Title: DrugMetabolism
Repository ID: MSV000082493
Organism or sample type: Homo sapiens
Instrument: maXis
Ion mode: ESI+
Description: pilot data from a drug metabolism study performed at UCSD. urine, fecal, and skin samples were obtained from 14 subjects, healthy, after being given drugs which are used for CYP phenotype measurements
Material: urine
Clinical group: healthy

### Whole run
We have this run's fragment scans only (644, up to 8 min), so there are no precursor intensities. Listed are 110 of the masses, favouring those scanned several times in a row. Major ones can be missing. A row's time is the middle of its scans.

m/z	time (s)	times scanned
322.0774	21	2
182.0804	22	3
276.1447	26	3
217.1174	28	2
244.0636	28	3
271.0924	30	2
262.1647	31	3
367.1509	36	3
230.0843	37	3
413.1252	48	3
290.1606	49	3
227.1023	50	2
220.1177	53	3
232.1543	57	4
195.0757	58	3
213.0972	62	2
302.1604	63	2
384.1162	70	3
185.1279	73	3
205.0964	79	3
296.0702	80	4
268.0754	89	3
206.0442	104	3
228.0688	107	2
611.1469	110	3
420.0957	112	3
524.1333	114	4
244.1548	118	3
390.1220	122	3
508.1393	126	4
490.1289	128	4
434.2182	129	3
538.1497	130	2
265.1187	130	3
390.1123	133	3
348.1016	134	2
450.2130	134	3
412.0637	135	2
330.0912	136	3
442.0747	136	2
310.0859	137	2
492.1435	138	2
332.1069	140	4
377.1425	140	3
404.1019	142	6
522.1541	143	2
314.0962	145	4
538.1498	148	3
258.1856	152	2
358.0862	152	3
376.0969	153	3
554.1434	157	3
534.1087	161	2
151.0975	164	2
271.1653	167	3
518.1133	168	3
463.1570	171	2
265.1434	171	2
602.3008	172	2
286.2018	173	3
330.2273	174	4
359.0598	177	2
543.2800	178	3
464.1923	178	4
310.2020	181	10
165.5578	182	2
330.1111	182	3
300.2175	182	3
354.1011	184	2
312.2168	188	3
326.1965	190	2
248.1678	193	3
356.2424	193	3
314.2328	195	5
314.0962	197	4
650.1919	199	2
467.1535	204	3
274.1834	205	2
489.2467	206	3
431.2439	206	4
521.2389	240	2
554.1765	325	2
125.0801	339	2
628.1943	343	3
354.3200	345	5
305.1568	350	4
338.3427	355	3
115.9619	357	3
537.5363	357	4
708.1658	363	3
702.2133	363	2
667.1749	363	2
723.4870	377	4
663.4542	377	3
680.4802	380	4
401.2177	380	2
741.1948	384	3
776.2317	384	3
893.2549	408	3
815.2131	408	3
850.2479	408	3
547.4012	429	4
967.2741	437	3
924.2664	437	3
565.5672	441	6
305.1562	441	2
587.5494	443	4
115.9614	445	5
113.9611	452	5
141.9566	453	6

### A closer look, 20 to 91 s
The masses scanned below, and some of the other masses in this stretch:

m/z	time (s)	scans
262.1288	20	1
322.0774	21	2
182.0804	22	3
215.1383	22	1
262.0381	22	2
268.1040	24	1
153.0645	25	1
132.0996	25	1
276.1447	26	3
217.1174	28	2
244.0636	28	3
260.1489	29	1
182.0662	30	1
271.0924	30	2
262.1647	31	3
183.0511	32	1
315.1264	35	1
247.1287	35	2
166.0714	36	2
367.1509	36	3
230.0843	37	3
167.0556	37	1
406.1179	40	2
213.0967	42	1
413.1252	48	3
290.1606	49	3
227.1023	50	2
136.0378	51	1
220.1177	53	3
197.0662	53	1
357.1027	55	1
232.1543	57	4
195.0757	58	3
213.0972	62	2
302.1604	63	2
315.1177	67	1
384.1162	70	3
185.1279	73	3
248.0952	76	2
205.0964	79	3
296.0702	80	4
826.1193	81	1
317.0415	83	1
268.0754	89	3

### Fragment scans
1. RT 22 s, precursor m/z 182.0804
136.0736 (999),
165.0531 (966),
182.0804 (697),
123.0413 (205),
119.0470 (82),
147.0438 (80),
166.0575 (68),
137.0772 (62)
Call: C9H11NO3, seen as [M+H]+. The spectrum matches Tyrosine, NC(Cc1ccc(O)cc1)C(=O)O (MSI level 2). Class: Carboxylic acids and derivatives.
Peaks: m/z 182.0804 precursor | m/z 165.0531 C9H9O3+ loss of NH3 | m/z 147.0438 C9H7O2+ loss of H2O + NH3 | m/z 136.0736 C8H10NO+ loss of CH2O2 | m/z 119.0470 C8H7O+ loss of CH5NO2

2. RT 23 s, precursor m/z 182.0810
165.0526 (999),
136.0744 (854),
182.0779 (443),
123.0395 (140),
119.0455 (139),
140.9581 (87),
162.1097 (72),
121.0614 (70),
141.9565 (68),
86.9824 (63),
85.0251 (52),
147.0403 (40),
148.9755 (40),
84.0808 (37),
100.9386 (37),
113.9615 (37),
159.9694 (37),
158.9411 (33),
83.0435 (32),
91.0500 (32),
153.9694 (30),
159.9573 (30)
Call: Level 2: Tyrosine | C9H11NO3 | [M+H]+ | NC(Cc1ccc(O)cc1)C(=O)O. (Organic acids and derivatives / Carboxylic acids and derivatives).
Peaks: m/z 182.0779 precursor | m/z 165.0526 C9H9O3+ loss of NH3 | m/z 136.0744 C8H10NO+ loss of CH2O2

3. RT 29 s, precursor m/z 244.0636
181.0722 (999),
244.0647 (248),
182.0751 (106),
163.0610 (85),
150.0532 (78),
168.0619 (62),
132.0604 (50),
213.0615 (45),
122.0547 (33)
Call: Ranked ion formulas (unconfirmed): C10H14NO4S+ 0.19.

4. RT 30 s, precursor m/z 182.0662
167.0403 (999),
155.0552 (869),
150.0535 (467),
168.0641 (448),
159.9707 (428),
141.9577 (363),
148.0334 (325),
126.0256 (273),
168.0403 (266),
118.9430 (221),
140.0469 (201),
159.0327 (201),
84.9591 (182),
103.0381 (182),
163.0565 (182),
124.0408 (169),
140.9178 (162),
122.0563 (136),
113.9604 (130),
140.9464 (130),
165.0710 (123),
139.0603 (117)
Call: Losses from the precursor: HCN to 155.0552, HNCO to 139.0603. Small ions: 103.0381 C4H7O3+.

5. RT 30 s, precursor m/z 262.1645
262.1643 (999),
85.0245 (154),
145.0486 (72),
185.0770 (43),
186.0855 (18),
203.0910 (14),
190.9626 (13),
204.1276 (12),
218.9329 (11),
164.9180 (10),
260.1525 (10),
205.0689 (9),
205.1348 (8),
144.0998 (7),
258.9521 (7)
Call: Ion formula probably C12H24NO5+.

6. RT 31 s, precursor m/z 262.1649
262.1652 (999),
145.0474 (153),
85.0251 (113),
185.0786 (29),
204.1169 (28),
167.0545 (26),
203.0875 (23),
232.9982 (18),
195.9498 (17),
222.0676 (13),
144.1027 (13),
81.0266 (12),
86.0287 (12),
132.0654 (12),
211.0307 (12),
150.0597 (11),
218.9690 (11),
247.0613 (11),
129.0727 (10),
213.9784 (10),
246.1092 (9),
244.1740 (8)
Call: Ion formula probably C12H24NO5+.

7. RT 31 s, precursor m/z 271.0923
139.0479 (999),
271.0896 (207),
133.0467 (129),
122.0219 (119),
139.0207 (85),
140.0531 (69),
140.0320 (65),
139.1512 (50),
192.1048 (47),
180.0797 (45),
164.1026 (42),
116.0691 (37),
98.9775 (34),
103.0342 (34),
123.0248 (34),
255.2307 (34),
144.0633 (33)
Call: Likely formula C11H14N2O6 ([M+H]+, ion C11H15N2O6+). This scan alone may not settle the call. Estimated probability 0.80.
Peaks: m/z 271.0896 precursor | m/z 140.0320 C6H6NO3+ loss of C5H9NO3 | m/z 139.0479 C6H7N2O2+ loss of C5H8O4 | m/z 122.0219 C6H4NO2+ loss of C5H11NO4
Chance of each structure for C11H14N2O6 [M+H]+: 1 Beta-ribofuranosylpyridin-4-one 3-carboxamide, NC(=O)c1cn(C2OC(CO)C(O)C2O)ccc1=O (13%) | NC(=O)c1cccn(C2OC(CO)C(O)C2O)c1=O (5%) | other (82%)

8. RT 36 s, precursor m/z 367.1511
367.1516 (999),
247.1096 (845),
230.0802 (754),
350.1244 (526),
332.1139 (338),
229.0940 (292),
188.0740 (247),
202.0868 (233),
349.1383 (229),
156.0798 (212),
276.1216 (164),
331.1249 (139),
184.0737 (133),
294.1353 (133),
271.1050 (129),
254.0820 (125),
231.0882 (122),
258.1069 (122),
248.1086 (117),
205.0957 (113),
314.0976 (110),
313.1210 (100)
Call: Losses from the precursor: NH3 to 350.1244, H2O to 349.1383, H2O + NH3 to 332.1139, C6H10O5 to 205.0957. Small ions: 156.0798 C11H10N+. Ranked ion formulas (unconfirmed): C14H27N2O7S+ 0.36.

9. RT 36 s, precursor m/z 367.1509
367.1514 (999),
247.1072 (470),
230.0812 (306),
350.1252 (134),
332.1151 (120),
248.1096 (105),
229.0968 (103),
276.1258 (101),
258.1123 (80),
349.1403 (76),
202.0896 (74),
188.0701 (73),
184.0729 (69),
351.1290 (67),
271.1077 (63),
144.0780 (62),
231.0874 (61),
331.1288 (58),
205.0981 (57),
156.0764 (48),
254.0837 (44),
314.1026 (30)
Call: Level 3: C17H22N2O7 | [M+H]+ | Tryptophan 2-C-mannoside or isomer | c1ccc2[nH]c(C3OC(CO)C(O)C(O)C3O)c(CC(N)C(=O)O)c2c1. Class: Indoles and derivatives.
Peaks: m/z 367.1514 precursor | m/z 349.1403 C17H21N2O6+ loss of H2O | m/z 331.1288 C17H19N2O5+ loss of 2 H2O | m/z 247.1072 C13H15N2O3+ loss of C4H8O4 | m/z 230.0812 C13H12NO3+ loss of C4H11NO4 | m/z 229.0968 C13H13N2O2+ loss of C4H10O5 | m/z 205.0981 C16H13+ | m/z 144.0780 C10H10N+

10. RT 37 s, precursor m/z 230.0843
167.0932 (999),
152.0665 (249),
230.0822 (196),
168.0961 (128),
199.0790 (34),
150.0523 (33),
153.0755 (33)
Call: Likely formula C10H15NO3S ([M+H]+, ion C10H16NO3S+). Estimated probability 0.90. Likely class: Pyridines and derivatives. This scan alone may not settle the call.

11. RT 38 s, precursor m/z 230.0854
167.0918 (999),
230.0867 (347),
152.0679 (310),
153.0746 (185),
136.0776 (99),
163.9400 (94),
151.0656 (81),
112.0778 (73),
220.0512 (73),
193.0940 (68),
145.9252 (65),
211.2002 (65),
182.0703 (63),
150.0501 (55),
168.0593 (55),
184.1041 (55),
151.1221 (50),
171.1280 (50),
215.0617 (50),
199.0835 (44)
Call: Likely formula C10H15NO3S ([M+H]+, ion C10H16NO3S+). Estimated probability 0.89. Likely class: Pyridines and derivatives. This scan alone may not settle the call.
Peaks: m/z 152.0679 C8H10NO2+ loss of C2H6OS

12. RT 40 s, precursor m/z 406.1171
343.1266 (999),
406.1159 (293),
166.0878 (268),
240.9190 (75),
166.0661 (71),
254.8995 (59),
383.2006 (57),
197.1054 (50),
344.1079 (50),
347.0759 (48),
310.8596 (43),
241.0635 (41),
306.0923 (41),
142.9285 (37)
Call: Unassigned.

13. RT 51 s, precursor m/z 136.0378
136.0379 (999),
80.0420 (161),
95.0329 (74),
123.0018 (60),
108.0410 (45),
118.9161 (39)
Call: Losses from the precursor: CO to 108.0410.

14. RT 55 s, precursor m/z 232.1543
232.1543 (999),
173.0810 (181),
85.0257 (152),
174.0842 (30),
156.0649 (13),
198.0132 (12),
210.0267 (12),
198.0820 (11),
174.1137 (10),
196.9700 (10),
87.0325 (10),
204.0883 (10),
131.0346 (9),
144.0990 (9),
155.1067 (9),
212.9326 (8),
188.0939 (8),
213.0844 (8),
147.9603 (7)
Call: Composition C11H22NO4+; not identified further. Estimated probability 1.00. Likely class: Fatty Acyls.
Peaks: m/z 232.1543 precursor | m/z 173.0810 C8H13O4+ loss of C3H9N | m/z 155.1067 C9H15O2+ loss of C2H7NO2 | m/z 131.0346 C5H7O4+ loss of C6H15N

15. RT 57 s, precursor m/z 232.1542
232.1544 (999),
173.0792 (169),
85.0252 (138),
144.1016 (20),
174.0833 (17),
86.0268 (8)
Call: Composition C11H22NO4+; not identified further. Estimated probability 1.00. Likely class: Fatty Acyls.
Peaks: m/z 232.1544 precursor | m/z 173.0792 C8H13O4+ loss of C3H9N | m/z 144.1016 C7H14NO2+ loss of C4H8O2

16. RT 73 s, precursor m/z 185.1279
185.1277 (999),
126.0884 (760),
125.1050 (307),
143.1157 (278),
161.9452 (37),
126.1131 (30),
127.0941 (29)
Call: Composition C9H17N2O2+; not identified further. This scan alone may not settle the call.

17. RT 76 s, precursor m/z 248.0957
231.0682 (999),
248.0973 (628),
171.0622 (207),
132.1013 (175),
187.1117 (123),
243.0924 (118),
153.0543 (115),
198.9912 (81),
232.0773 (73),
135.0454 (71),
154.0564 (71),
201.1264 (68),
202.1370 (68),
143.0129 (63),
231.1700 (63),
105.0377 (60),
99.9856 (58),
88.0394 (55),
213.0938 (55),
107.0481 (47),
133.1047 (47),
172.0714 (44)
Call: Losses from the precursor: NH3 to 231.0682. Ranked ion formulas (unconfirmed): C10H18NO4S+ 0.78. The first would be C10H17NO4S as [M+H]+. Assuming C10H18NO4S+: assigned ions: 231.0682 C10H15O4S+, 171.0622 C8H11O4+, 153.0543 C8H9O3+, 135.0454 C5H11O2S+, 132.1013 C6H14NO2+, 107.0481 C7H7O+, 105.0377 C4H9OS+, 99.9856 C3H2NOS+, 88.0394 C3H6NO2+.

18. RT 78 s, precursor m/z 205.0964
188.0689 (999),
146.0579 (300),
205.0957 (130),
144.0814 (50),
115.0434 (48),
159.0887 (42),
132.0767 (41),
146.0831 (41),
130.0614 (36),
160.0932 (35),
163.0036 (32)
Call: [M+H]+ of Tryptophan (C11H12N2O2); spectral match. NC(Cc1c[nH]c2ccccc12)C(=O)O The spectrum does not separate it from O=C(O)CNCc1c[nH]c2ccccc12. (Organoheterocyclic compounds / Indoles and derivatives).
Peaks: m/z 205.0957 precursor | m/z 188.0689 C11H10NO2+ loss of NH3 | m/z 146.0579 C9H8NO+ loss of C2H5NO

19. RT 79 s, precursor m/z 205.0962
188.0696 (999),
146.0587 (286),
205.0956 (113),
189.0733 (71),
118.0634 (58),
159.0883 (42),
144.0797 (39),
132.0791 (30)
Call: [M+H]+ of Tryptophan (C11H12N2O2); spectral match. c1cccc2[nH]cc(CC(N)C(=O)O)c12 The isomer O=C(O)CNCc1c[nH]c2ccccc12 fits about as well. Belongs to Indoles and derivatives.
Peaks: m/z 205.0956 precursor | m/z 188.0696 C11H10NO2+ loss of NH3 | m/z 146.0587 C9H8NO+ loss of C2H5NO | m/z 144.0797 C10H10N+ loss of CH3NO2 | m/z 132.0791 C9H10N+ loss of C2H3NO2 | m/z 118.0634 C8H8N+ loss of C3H5NO2

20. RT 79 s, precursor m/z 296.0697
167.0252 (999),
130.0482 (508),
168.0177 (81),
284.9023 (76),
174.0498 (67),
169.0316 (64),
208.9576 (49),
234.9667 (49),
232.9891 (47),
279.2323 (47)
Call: Losses from the precursor: C5H7NO3 to 167.0252. Ranked ion formulas (unconfirmed): C12H14N3O4S+ 0.81. The first would be C12H13N3O4S as [M+H]+. Assuming C12H14N3O4S+: assigned ions: 174.0498 C5H8N3O4+, 167.0252 C7H7N2OS+, 130.0482 C5H8NO3+.

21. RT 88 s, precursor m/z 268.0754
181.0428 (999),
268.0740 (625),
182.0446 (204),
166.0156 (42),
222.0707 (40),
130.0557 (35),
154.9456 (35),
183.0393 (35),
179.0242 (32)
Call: [M+H]+ of C11H13N3O3S; best candidate, uncertain: COc1ccc2nc(SCC(N)C(=O)O)[nH]c2c1. Estimated probability 0.70.
Peaks: m/z 268.0740 precursor | m/z 181.0428 C8H9N2OS+ loss of C3H5NO2
Chance of each structure for C11H13N3O3S [M+H]+: COc1ccc2nc(SCC(N)C(=O)O)[nH]c2c1 (70%) | other (30%)

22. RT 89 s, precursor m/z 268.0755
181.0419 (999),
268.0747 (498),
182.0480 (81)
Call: Likely COc1ccc2nc(SCC(N)C(=O)O)[nH]c2c1 (C11H13N3O3S, [M+H]+). Estimated probability 0.71.
Peaks: m/z 268.0747 precursor | m/z 181.0419 C8H9N2OS+ (piece *Sc1nc2ccc(OC)cc2[nH]1)
Chance of each structure for C11H13N3O3S [M+H]+: COc1ccc2nc(SCC(N)C(=O)O)[nH]c2c1 (71%) | other (29%)

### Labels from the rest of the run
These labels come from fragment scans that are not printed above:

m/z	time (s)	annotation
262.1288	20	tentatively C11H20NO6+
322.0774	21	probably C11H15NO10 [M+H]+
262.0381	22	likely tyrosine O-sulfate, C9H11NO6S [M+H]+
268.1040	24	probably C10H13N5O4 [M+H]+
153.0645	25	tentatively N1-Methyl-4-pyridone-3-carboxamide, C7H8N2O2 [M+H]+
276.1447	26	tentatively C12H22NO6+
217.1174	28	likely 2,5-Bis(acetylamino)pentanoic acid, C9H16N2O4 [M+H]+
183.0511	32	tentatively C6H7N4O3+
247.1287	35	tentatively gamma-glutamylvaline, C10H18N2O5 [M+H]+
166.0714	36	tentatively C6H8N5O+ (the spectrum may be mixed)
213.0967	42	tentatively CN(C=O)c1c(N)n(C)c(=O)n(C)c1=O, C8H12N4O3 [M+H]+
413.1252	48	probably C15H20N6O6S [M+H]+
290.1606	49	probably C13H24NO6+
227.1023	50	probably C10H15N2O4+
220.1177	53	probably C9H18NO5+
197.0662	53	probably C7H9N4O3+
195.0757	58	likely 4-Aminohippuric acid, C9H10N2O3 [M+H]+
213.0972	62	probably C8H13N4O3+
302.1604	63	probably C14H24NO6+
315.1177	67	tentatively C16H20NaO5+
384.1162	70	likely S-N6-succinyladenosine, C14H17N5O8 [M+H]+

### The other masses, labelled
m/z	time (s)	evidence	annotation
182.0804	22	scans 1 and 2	putatively Tyrosine, C9H11NO3 [M+H]+
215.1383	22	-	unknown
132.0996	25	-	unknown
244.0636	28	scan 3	unknown
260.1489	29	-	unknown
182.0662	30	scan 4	unknown
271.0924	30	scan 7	probably C11H14N2O6 [M+H]+
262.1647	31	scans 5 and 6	tentatively C12H24NO5+
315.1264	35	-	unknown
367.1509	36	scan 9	tentatively Tryptophan 2-C-mannoside or an isomer, C17H22N2O7 [M+H]+
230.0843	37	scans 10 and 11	probably C10H15NO3S [M+H]+
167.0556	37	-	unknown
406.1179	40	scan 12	unknown
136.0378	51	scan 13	unknown
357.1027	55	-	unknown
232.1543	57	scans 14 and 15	C11H22NO4+
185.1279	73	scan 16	probably C9H17N2O2+
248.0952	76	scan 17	unknown
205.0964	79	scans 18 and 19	putatively Tryptophan or an isomer, C11H12N2O2 [M+H]+
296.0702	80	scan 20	unknown
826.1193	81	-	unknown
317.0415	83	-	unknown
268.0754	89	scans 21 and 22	likely COc1ccc2nc(SCC(N)C(=O)O)[nH]c2c1, C11H13N3O3S [M+H]+